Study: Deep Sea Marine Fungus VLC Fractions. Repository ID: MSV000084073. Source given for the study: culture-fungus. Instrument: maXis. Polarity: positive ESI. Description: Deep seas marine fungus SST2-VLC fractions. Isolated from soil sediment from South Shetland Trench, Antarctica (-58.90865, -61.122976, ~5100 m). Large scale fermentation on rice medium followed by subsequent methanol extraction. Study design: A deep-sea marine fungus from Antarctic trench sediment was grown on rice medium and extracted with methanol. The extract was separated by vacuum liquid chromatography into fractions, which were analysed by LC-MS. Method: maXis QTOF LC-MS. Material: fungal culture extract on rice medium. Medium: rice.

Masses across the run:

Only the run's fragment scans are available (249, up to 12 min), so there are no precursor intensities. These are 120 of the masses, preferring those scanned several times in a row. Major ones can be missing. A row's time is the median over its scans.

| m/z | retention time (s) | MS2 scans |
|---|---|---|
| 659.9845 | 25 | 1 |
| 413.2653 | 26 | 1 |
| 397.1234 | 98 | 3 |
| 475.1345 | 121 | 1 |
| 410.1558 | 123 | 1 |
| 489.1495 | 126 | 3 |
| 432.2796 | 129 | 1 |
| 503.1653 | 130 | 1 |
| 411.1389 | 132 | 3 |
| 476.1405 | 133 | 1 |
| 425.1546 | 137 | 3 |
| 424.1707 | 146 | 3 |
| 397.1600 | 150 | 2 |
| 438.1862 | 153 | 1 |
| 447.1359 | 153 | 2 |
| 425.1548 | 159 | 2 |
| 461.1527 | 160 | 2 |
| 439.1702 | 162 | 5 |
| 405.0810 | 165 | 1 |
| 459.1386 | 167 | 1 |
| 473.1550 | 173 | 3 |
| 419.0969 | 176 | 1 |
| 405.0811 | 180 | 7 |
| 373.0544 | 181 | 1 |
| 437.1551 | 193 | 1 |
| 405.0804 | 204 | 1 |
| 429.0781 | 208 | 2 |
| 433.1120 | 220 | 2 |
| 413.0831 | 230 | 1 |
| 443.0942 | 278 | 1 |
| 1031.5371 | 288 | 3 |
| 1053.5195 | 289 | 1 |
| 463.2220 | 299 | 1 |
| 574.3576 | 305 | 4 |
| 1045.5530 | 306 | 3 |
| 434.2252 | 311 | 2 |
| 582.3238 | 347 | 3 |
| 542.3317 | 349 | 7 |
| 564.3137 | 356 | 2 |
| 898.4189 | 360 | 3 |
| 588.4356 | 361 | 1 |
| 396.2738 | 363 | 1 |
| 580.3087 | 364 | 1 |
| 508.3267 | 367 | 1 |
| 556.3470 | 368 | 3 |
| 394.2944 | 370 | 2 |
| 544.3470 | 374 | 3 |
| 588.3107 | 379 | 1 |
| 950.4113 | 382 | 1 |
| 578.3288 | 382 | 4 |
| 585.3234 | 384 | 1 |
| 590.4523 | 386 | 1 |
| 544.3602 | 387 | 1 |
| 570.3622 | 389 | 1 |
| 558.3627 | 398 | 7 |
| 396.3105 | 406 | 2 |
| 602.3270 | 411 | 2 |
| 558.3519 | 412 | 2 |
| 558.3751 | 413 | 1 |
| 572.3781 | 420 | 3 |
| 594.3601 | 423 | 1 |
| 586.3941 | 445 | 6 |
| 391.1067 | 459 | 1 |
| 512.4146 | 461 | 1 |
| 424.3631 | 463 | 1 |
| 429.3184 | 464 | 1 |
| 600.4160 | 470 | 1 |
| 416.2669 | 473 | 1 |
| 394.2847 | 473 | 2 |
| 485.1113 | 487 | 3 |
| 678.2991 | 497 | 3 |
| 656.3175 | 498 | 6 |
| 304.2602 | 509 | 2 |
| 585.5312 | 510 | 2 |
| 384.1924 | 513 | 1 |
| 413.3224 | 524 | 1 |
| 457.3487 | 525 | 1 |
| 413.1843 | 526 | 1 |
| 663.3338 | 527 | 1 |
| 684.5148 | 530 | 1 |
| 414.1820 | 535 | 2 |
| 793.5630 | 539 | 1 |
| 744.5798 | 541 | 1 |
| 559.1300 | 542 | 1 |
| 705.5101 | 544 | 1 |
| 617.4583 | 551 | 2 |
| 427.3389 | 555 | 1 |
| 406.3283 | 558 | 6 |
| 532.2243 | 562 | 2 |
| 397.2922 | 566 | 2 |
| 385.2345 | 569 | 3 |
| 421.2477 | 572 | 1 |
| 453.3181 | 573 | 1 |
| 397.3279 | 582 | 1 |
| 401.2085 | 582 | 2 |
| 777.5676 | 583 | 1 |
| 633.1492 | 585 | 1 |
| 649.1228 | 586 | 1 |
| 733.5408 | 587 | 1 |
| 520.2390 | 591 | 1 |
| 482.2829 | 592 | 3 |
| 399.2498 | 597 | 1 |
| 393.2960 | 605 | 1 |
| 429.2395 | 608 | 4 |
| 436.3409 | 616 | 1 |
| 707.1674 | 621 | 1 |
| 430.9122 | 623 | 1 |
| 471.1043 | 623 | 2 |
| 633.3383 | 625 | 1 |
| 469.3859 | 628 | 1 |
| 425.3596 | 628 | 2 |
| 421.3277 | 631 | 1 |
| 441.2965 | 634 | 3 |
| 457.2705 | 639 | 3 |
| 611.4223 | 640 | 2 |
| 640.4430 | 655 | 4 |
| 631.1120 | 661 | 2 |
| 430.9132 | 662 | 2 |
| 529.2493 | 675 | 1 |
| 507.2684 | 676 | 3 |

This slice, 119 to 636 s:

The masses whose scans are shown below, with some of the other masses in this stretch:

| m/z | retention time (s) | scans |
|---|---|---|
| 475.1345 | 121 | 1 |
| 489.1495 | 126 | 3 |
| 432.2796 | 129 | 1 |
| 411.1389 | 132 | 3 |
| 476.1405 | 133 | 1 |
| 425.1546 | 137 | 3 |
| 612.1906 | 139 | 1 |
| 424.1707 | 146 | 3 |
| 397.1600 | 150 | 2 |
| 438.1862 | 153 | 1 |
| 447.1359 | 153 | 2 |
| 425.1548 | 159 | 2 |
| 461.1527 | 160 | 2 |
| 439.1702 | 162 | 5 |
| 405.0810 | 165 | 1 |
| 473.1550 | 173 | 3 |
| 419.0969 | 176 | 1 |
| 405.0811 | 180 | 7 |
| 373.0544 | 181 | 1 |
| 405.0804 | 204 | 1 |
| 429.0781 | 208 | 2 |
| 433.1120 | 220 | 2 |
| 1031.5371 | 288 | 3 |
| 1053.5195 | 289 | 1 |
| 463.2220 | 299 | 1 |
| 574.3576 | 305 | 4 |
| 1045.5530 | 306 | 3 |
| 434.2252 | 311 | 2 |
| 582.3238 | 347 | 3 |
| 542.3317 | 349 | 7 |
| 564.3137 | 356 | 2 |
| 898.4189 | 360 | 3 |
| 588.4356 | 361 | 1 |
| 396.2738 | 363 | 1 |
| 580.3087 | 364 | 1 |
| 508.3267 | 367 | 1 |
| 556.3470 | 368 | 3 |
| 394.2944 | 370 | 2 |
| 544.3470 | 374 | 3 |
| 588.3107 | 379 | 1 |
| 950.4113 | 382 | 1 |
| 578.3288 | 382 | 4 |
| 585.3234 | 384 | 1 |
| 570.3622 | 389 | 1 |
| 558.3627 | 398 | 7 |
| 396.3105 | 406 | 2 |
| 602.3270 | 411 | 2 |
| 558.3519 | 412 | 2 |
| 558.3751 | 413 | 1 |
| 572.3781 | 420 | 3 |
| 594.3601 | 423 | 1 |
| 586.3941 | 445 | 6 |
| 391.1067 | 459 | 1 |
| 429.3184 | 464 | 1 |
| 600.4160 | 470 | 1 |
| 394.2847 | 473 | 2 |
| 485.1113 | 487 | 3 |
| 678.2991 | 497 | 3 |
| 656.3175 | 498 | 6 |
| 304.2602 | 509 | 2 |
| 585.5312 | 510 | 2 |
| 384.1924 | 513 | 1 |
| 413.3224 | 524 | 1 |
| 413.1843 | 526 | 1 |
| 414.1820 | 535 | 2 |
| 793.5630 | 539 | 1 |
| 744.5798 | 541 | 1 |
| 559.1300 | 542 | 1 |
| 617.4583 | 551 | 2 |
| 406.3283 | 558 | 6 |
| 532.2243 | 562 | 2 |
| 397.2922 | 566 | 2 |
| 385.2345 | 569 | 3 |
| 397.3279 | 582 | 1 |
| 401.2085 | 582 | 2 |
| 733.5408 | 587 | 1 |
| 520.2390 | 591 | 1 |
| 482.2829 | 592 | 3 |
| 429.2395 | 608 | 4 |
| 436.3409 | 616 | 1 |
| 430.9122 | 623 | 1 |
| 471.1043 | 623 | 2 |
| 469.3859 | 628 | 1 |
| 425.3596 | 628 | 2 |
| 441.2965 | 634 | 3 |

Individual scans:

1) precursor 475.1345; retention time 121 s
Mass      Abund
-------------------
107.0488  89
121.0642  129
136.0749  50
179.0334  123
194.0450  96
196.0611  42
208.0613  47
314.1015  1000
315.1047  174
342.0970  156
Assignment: By mass alone: 121.0642 C8H9O+, 107.0488 C7H7O+. No confident formula. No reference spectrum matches.

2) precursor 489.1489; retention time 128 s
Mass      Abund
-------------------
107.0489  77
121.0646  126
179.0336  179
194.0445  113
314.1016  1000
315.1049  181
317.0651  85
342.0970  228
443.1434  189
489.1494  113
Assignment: C23H25N2O10+; most likely C23H24N2O10 as [M+H]+. No structure assigned. (p = 0.73).
Peak formulas, by exact mass: m/z 107.0489 C7H7O+ | m/z 121.0646 C8H9O+ | m/z 179.0336 C9H7O4+ | m/z 194.0445 C9H8NO4+ | m/z 314.1016 C17H16NO5+ | m/z 317.0651 C16H13O7+ | m/z 342.0970 C18H16NO6+ | m/z 443.1434 C22H23N2O8+ loss of CH2O2 | m/z 489.1494 C23H25N2O10+ (precursor)

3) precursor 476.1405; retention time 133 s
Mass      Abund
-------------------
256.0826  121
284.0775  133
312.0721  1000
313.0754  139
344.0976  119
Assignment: Neutral losses: C5H8O4 to 344.0976. No confident formula. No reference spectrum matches.

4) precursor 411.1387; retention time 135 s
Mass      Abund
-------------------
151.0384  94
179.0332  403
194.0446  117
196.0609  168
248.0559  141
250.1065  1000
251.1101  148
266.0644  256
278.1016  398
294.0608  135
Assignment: C18H23N2O9+; most likely C18H22N2O9 as [M+H]+. No structure assigned. (p = 0.87).
Peak formulas, by exact mass: m/z 151.0384 C8H7O3+ | m/z 179.0332 C9H7O4+ | m/z 194.0446 C9H8NO4+ | m/z 250.1065 C13H16NO4+ | m/z 266.0644 C12H12NO6+ | m/z 278.1016 C14H16NO5+ | m/z 294.0608 C13H12NO7+

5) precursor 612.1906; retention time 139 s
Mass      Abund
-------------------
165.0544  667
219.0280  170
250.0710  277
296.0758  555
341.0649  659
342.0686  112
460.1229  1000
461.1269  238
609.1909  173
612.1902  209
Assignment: Best ion formula, uncertain: C27H34NO15+. (p = 0.88).
Peak formulas, by exact mass: m/z 165.0544 C9H9O3+ | m/z 219.0280 C11H7O5+ | m/z 250.0710 C12H12NO5+ | m/z 296.0758 C13H14NO7+ | m/z 341.0649 C18H13O7+ | m/z 460.1229 C22H22NO10+ | m/z 612.1902 C27H34NO15+ (precursor)

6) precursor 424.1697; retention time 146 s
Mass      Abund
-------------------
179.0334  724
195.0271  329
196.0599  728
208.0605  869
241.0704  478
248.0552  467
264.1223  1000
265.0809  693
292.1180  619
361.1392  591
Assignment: No confident formula. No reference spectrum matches.

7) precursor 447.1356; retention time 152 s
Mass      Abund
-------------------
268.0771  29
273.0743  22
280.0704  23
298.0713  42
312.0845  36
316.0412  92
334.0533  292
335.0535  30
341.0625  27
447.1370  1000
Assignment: C19H24N2NaO9+; most likely C19H24N2O9 as [M+Na]+. No structure assigned. (p = 0.85). Likely class: Carboxylic acids and derivatives. Another ion of the same compound would help confirm this.
Peak formulas, by exact mass: m/z 273.0743 C15H13O5+ | m/z 312.0845 C17H14NO5+ | m/z 316.0412 C13H11NNaO7+ | m/z 334.0533 C13H13NNaO8+ | m/z 341.0625 C16H14NaO7+ | m/z 447.1370 C19H24N2NaO9+ (precursor)

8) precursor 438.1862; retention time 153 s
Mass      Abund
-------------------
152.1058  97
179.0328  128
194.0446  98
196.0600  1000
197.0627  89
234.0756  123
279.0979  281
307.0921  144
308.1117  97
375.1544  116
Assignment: Best ion formula, uncertain: C20H28N3O8+. (p = 0.67).
Peak formulas, by exact mass: m/z 152.1058 C9H14NO+ | m/z 179.0328 C9H7O4+ | m/z 194.0446 C9H8NO4+ | m/z 196.0600 C9H10NO4+ | m/z 234.0756 C12H12NO4+ | m/z 307.0921 C14H15N2O6+ | m/z 308.1117 C15H18NO6+ | m/z 375.1544 C19H23N2O6+ loss of CH5NO2

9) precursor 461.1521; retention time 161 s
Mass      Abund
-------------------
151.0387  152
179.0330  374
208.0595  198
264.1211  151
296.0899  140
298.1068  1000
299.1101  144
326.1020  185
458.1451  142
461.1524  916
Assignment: Best ion formula, uncertain: C20H26N2NaO9+. Another ion of the same compound would help confirm this. (p = 0.64).
Peak formulas, by exact mass: m/z 151.0387 C8H7O3+ | m/z 179.0330 C9H7O4+ | m/z 208.0595 C10H10NO4+ | m/z 296.0899 C17H14NO4+ | m/z 298.1068 C17H16NO4+ | m/z 326.1020 C18H16NO5+ | m/z 461.1524 C20H26N2NaO9+ (precursor)

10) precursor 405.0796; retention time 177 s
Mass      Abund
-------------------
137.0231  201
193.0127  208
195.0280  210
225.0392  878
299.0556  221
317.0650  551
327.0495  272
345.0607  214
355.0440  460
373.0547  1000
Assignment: C19H17O10+; most likely C19H16O10 as [M+H]+. No structure assigned. (p = 0.87).
Peak formulas, by exact mass: m/z 137.0231 C7H5O3+ | m/z 193.0127 C9H5O5+ | m/z 195.0280 C9H7O5+ | m/z 225.0392 C10H9O6+ | m/z 317.0650 C16H13O7+ loss of C3H4O3 | m/z 327.0495 C17H11O7+ loss of C2H6O3 | m/z 355.0440 C18H11O8+ | m/z 373.0547 C18H13O9+ loss of CH4O

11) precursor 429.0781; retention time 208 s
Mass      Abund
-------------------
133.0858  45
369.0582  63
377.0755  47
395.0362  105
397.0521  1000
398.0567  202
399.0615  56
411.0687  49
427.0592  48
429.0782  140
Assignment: Ion formula C19H18NaO10+; adduct and structure open. (p = 0.96).
Peak formulas, by exact mass: m/z 369.0582 C19H13O8+ | m/z 397.0521 C18H14NaO9+ loss of CH4O | m/z 429.0782 C19H18NaO10+ (precursor)

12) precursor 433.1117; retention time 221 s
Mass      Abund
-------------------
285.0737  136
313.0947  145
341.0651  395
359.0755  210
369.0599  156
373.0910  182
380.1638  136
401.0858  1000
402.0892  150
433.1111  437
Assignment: Ion formula C21H21O10+; adduct and structure open. (p = 1.00).
Peak formulas, by exact mass: m/z 341.0651 C18H13O7+ loss of C3H8O3 | m/z 359.0755 C18H15O8+ loss of C3H6O2 | m/z 369.0599 C19H13O8+ | m/z 373.0910 C19H17O8+ loss of C2H4O2 | m/z 401.0858 C20H17O9+ loss of CH4O | m/z 433.1111 C21H21O10+ (precursor)

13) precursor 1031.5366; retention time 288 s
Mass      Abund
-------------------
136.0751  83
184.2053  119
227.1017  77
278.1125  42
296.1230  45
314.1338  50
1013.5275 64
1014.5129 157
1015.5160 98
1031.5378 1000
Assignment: C48H75N10O15+; most likely C48H74N10O15 as [M+H]+. No structure assigned. (p = 0.95). Likely class: Carboxylic acids and derivatives.
Peak formulas, by exact mass: m/z 136.0751 C8H10NO+ | m/z 184.2053 C12H26N+ | m/z 227.1017 C10H15N2O4+ | m/z 278.1125 C13H16N3O4+ | m/z 296.1230 C13H18N3O5+ | m/z 314.1338 C13H20N3O6+ | m/z 1013.5275 C48H73N10O14+ loss of H2O | m/z 1014.5129 C48H72N9O15+ loss of NH3 | m/z 1015.5160 C48H73N9O15+• | m/z 1031.5378 C48H75N10O15+ (precursor)

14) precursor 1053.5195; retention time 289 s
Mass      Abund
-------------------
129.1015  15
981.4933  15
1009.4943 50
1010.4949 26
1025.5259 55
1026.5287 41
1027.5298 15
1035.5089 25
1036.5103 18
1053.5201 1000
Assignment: Elutes with scan 13, and the two masses fit one molecule, C48H74N10O15, as [M+H]+ there and [M+Na]+ here. That would make the ion C48H74N10NaO15+.

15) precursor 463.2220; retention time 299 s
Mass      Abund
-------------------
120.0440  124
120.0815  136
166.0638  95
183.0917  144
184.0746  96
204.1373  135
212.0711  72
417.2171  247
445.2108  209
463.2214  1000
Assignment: Neutral losses: H2O to 445.2108, CH2O2 to 417.2171. Candidate ion formulas, none certain: C24H32FN2O6+, score 0.88. The first would be C24H31FN2O6 as [M+H]+. Under C24H32FN2O6+: assigned product ions: 445.2108 C24H30FN2O5+, 417.2171 C23H30FN2O4+, 212.0711 C10H11FNO3+, 204.1373 C13H18NO+, 184.0746 C12H10NO+, 166.0638 C12H8N+, 120.0815 C5H11FNO+, 120.0440 C7H6NO+. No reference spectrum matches.

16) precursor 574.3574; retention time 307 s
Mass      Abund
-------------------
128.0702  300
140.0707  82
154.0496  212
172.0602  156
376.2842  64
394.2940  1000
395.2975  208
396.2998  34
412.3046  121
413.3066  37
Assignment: Neutral losses: C6H10O5 to 412.3046, C6H12O6 to 394.2940. By mass alone: 172.0602 C7H10NO4+, 154.0496 C7H8NO3+, 128.0702 C6H10NO2+. No confident formula. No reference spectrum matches.

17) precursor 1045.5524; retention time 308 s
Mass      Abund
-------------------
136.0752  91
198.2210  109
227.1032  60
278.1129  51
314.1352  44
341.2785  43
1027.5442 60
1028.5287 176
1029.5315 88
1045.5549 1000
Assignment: C49H77N10O15+; most likely C49H76N10O15 as [M+H]+. No structure assigned. (p = 0.95). Likely class: Carboxylic acids and derivatives.
Peak formulas, by exact mass: m/z 136.0752 C8H10NO+ | m/z 198.2210 C13H28N+ | m/z 227.1032 C11H11N6+ | m/z 278.1129 C13H16N3O4+ | m/z 314.1352 C14H16N7O2+ | m/z 341.2785 C19H37N2O3+ | m/z 1027.5442 C49H75N10O14+ loss of H2O | m/z 1028.5287 C49H74N9O15+ loss of NH3 | m/z 1045.5549 C49H77N10O15+ (precursor)

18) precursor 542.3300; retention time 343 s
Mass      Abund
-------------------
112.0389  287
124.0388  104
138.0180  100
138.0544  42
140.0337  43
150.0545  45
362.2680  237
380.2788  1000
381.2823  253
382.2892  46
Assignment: C28H48NO9+; most likely C28H47NO9 as [M+H]+. No structure assigned. (p = 0.91).
Peak formulas, by exact mass: m/z 112.0389 C5H6NO2+ | m/z 124.0388 C6H6NO2+ | m/z 138.0180 C6H4NO3+ | m/z 138.0544 C7H8NO2+ | m/z 140.0337 C6H6NO3+ | m/z 150.0545 C8H8NO2+ | m/z 362.2680 C22H36NO3+ | m/z 380.2788 C22H38NO4+

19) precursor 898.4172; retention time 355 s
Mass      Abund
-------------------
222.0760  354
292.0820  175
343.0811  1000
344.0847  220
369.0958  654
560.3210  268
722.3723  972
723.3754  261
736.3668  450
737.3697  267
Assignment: Neutral losses: C6H10O5 to 736.3668. No confident formula. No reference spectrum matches.

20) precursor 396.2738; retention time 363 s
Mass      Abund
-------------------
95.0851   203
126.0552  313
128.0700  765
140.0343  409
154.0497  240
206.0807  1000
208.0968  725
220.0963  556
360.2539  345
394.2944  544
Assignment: C22H38NO5+; most likely C22H37NO5 as [M+H]+. No structure assigned. (p = 0.94).
Peak formulas, by exact mass: m/z 95.0851 C7H11+ | m/z 126.0552 C6H8NO2+ | m/z 128.0700 C6H10NO2+ | m/z 140.0343 C6H6NO3+ | m/z 154.0497 C7H8NO3+ | m/z 206.0807 C11H12NO3+ | m/z 208.0968 C11H14NO3+

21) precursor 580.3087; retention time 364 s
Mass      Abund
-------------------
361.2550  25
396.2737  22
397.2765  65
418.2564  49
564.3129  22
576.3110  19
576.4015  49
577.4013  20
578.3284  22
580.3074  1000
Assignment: Neutral losses: C6H10O5 to 418.2564. No confident formula. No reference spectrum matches.

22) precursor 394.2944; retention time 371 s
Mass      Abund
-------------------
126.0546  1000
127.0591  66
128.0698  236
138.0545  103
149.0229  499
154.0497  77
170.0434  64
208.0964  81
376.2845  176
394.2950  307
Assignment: Ion formula C23H40NO4+; adduct and structure open. (p = 0.99).
Peak formulas, by exact mass: m/z 126.0546 C6H8NO2+ | m/z 128.0698 C6H10NO2+ | m/z 138.0545 C7H8NO2+ | m/z 149.0229 C8H5O3+ | m/z 154.0497 C7H8NO3+ | m/z 170.0434 C7H8NO4+ | m/z 208.0964 C11H14NO3+ | m/z 376.2845 C23H38NO3+ loss of H2O | m/z 394.2950 C23H40NO4+ (precursor)

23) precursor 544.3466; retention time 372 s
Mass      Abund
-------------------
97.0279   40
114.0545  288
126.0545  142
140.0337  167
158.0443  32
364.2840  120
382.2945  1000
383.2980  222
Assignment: C28H50NO9+; most likely C28H49NO9 as [M+H]+. No structure assigned. (p = 0.96). Likely class: Fatty Acyls.
Peak formulas, by exact mass: m/z 114.0545 C5H8NO2+ | m/z 126.0545 C6H8NO2+ | m/z 140.0337 C6H6NO3+ | m/z 364.2840 C22H38NO3+ | m/z 382.2945 C22H40NO4+

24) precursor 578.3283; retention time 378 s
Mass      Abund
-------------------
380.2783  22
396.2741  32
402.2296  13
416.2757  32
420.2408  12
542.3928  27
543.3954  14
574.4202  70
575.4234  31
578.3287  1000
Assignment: Neutral losses: C6H10O5 to 416.2757. No confident formula. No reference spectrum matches.

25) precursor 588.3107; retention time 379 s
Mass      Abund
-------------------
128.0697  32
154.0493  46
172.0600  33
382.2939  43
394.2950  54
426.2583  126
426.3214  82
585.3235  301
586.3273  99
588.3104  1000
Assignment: Neutral losses: C6H10O5 to 426.2583. By mass alone: 172.0600 C7H10NO4+, 154.0493 C7H8NO3+, 128.0697 C6H10NO2+. No confident formula. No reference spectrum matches.

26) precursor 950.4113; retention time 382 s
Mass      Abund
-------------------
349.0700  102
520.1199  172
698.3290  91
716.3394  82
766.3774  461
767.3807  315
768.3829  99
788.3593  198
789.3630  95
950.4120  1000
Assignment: Neutral losses: C6H10O5 to 788.3593. No confident formula. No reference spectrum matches.

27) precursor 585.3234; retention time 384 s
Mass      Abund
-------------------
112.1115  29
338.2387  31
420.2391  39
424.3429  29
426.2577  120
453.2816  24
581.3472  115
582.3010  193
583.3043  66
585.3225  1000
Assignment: Neutral losses: C5H8O4 to 453.2816. By mass alone: 112.1115 C7H14N+. No confident formula. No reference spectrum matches.

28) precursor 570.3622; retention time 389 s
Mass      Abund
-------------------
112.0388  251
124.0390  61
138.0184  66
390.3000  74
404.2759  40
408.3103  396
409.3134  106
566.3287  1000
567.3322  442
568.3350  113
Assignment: Neutral losses: C6H10O5 to 408.3103. By mass alone: 124.0390 C6H6NO2+, 112.0388 C5H6NO2+. No confident formula. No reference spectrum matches.

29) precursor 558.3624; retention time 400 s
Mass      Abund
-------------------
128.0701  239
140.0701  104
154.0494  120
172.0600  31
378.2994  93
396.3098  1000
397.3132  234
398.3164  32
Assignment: [M+H]+ of C29H51NO9; a weak lead is Epicoccamide, CC(CCCCCCCCCCCCCCOC1OC(CO)C(O)C(O)C1O)C(O)=C1C(=O)C(C)N(C)C1=O or something close to it. (p = 0.59). Likely class: Fatty Acyls.
Peak formulas, by exact mass: m/z 128.0701 C6H10NO2+ | m/z 140.0701 C7H10NO2+ | m/z 154.0494 C7H8NO3+ | m/z 378.2994 C23H40NO3+ | m/z 396.3098 C23H42NO4+

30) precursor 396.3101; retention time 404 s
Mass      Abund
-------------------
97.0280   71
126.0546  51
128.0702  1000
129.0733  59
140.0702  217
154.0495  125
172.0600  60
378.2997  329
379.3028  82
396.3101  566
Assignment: Ion formula C23H42NO4+; adduct and structure open. (p = 1.00).
Peak formulas, by exact mass: m/z 97.0280 C5H5O2+ | m/z 126.0546 C6H8NO2+ | m/z 128.0702 C6H10NO2+ | m/z 140.0702 C7H10NO2+ | m/z 154.0495 C7H8NO3+ | m/z 172.0600 C7H10NO4+ | m/z 378.2997 C23H40NO3+ loss of H2O | m/z 396.3101 C23H42NO4+ (precursor)

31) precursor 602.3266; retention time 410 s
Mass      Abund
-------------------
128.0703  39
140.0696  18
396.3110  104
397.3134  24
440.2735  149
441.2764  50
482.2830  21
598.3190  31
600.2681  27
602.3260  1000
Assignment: Neutral losses: C6H10O5 to 440.2735. By mass alone: 128.0703 C6H10NO2+. No confident formula. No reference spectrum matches.

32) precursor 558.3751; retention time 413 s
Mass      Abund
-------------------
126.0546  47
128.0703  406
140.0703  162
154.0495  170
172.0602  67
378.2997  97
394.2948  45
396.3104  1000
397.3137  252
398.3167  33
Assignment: By mass alone: 172.0602 C7H10NO4+, 154.0495 C7H8NO3+, 140.0703 C7H10NO2+, 128.0703 C6H10NO2+. No confident formula. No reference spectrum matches.

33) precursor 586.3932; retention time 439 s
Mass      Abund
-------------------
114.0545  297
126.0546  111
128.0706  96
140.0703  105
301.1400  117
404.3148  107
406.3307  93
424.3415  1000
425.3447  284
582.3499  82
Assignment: C31H56NO9+; most likely C31H55NO9 as [M+H]+. No structure assigned. (p = 0.97). Likely class: Fatty Acyls.
Ranked candidates for C31H55NO9 [M+H]+: epicoccamide D, CC(CCCCCCCCCCCCCCCCOC1OC(CO)C(O)C(O)C1O)C(O)=C1C(=O)C(C)N(C)C1=O (0.10) | other (0.90)
Peak formulas, by exact mass: m/z 114.0545 C5H8NO2+ | m/z 126.0546 C6H8NO2+ | m/z 128.0706 C6H10NO2+ | m/z 140.0703 C7H10NO2+ | m/z 404.3148 C25H42NO3+ | m/z 406.3307 C25H44NO3+ | m/z 424.3415 C25H46NO4+

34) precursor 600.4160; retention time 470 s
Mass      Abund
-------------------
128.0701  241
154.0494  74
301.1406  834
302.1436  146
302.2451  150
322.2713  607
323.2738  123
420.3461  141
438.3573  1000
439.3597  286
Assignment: By mass alone: 154.0494 C7H8NO3+, 128.0701 C6H10NO2+. No confident formula. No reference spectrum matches.

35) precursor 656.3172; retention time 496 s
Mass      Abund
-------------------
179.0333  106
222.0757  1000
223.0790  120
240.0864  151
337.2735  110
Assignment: No confident formula. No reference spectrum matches.

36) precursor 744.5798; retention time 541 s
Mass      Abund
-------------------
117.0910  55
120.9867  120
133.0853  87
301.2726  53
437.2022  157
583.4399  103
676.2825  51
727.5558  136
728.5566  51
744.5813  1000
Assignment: Best ion formula, uncertain: C38H82NO12+. This spectrum alone may not be enough to confirm it.

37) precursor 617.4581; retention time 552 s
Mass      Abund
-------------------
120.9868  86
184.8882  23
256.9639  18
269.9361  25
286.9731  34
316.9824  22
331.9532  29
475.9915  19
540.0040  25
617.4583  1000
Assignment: Best ion formula, uncertain: C32H66NaO9+. Another ion of the same compound would help confirm this.

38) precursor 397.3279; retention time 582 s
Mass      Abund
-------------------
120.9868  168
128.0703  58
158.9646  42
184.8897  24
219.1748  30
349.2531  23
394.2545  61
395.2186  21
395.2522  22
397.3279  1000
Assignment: By mass alone: 128.0703 C6H10NO2+. No confident formula. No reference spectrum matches.

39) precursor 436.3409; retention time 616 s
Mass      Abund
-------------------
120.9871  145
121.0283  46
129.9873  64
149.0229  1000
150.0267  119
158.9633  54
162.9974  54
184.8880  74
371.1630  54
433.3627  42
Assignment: Ion formula C26H46NO4+; adduct and structure open. (p = 0.93). Likely class: Benzene and substituted derivatives.
Ranked candidates for C26H42O4 [M+NH4]+: Dinonyl phthalate, CCCCCCCCCOC(=O)c1ccccc1C(=O)OCCCCCCCCC (0.08) | Octyl decyl phthalate, CCCCCCCCCCOC(=O)c1ccccc1C(=O)OCCCCCCCC (0.05) | other (0.87)
Peak formulas, by exact mass: m/z 121.0283 C7H5O2+ | m/z 149.0229 C8H5O3+

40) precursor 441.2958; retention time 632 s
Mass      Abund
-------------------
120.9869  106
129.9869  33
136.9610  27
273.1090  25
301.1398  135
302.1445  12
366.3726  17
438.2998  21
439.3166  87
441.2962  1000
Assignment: C26H42NaO4+; most likely C26H42O4 as [M+Na]+. No structure assigned.

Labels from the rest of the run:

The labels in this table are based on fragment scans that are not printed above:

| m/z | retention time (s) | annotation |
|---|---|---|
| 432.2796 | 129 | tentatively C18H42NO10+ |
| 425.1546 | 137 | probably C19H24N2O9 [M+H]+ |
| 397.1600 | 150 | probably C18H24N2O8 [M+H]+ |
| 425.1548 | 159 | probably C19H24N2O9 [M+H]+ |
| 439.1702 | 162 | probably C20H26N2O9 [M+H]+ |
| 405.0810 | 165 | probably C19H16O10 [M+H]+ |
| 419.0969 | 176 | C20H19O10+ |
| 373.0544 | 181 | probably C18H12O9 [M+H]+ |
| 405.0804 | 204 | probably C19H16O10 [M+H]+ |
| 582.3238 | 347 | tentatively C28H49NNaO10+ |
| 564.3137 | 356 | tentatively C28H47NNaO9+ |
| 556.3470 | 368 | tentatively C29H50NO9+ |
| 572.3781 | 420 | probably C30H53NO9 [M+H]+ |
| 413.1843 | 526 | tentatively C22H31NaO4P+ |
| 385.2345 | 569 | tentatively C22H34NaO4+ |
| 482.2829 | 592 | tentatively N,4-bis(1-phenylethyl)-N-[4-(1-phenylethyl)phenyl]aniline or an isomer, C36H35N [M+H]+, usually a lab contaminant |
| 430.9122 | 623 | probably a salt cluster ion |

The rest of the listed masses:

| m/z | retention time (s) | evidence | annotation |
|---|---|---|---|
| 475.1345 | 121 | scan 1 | unknown |
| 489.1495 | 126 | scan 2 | probably C23H24N2O10 [M+H]+ |
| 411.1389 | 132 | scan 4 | probably C18H22N2O9 [M+H]+ |
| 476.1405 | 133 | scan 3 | unknown |
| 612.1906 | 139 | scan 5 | tentatively C27H34NO15+ |
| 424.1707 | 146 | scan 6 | unknown |
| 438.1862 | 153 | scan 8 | tentatively C20H28N3O8+ |
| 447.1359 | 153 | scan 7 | probably C19H24N2O9 [M+Na]+ |
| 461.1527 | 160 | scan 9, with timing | probably [M+Na]+ of the molecule that gives 439.1702 (C20H26N2O9) |
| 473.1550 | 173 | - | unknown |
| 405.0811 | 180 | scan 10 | probably C19H16O10 [M+H]+ |
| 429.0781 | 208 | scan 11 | C19H18NaO10+ |
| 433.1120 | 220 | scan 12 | C21H21O10+ |
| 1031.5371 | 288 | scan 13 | probably C48H74N10O15 [M+H]+ |
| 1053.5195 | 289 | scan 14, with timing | probably [M+Na]+ of the molecule that gives 1031.5371 (C48H74N10O15) |
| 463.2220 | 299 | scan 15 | unknown |
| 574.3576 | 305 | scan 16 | unknown |
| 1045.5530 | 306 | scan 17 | probably C49H76N10O15 [M+H]+ |
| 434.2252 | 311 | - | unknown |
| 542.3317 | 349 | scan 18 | probably C28H47NO9 [M+H]+ |
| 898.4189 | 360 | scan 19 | unknown |
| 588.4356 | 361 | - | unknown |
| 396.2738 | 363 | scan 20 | probably C22H37NO5 [M+H]+ |
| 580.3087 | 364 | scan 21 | unknown |
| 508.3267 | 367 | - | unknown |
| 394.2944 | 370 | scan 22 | C23H40NO4+ |
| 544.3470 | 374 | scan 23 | probably C28H49NO9 [M+H]+ |
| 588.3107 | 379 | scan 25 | unknown |
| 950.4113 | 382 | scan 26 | unknown |
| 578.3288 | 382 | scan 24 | unknown |
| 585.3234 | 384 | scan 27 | unknown |
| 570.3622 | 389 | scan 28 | unknown |
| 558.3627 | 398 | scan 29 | tentatively Epicoccamide or an isomer, C29H51NO9 [M+H]+ |
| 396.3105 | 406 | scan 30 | C23H42NO4+ |
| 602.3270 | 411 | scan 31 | unknown |
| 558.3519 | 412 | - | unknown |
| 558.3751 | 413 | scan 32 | unknown |
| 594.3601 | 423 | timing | probably [M+Na]+ of the molecule that gives 572.3781 (C30H53NO9) |
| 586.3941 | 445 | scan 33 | probably C31H55NO9 [M+H]+ |
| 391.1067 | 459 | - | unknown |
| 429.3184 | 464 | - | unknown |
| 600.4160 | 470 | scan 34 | unknown |
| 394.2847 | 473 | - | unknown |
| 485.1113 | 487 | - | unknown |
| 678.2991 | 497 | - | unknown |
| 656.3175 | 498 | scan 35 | unknown |
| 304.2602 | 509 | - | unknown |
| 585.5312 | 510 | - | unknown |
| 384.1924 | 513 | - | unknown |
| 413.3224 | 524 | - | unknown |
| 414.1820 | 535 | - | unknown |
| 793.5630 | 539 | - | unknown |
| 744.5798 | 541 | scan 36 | tentatively C38H82NO12+ |
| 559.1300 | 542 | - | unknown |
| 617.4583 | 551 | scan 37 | tentatively C32H66NaO9+ |
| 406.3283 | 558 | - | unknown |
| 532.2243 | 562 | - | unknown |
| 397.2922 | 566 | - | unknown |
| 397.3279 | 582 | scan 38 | unknown |
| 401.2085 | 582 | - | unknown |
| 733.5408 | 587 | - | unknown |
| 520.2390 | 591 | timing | probably [M+K]+ of the molecule that gives 482.2829 (C36H35N), usually a lab contaminant |
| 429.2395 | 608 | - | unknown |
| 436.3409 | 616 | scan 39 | C26H46NO4+ |
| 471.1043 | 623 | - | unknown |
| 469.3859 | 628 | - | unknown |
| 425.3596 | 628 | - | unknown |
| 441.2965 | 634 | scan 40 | probably C26H42O4 [M+Na]+ |

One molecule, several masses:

- At 162 s, 2 masses probably come from one molecule, C20H26N2O9: 439.1702 [M+H]+ and 461.1527 [M+Na]+.
- At 288 s, 2 masses probably come from one molecule, C48H74N10O15: 1031.5371 [M+H]+ and 1053.5195 [M+Na]+.
- At 420 s, 2 masses probably come from one molecule, C30H53NO9: 572.3781 [M+H]+ and 594.3601 [M+Na]+.
- At 592 s, 2 masses probably come from one molecule, tentatively N,4-bis(1-phenylethyl)-N-[4-(1-phenylethyl)phenyl]aniline or an isomer (C36H35N), usually a lab contaminant: 482.2829 [M+H]+ and 520.2390 [M+K]+.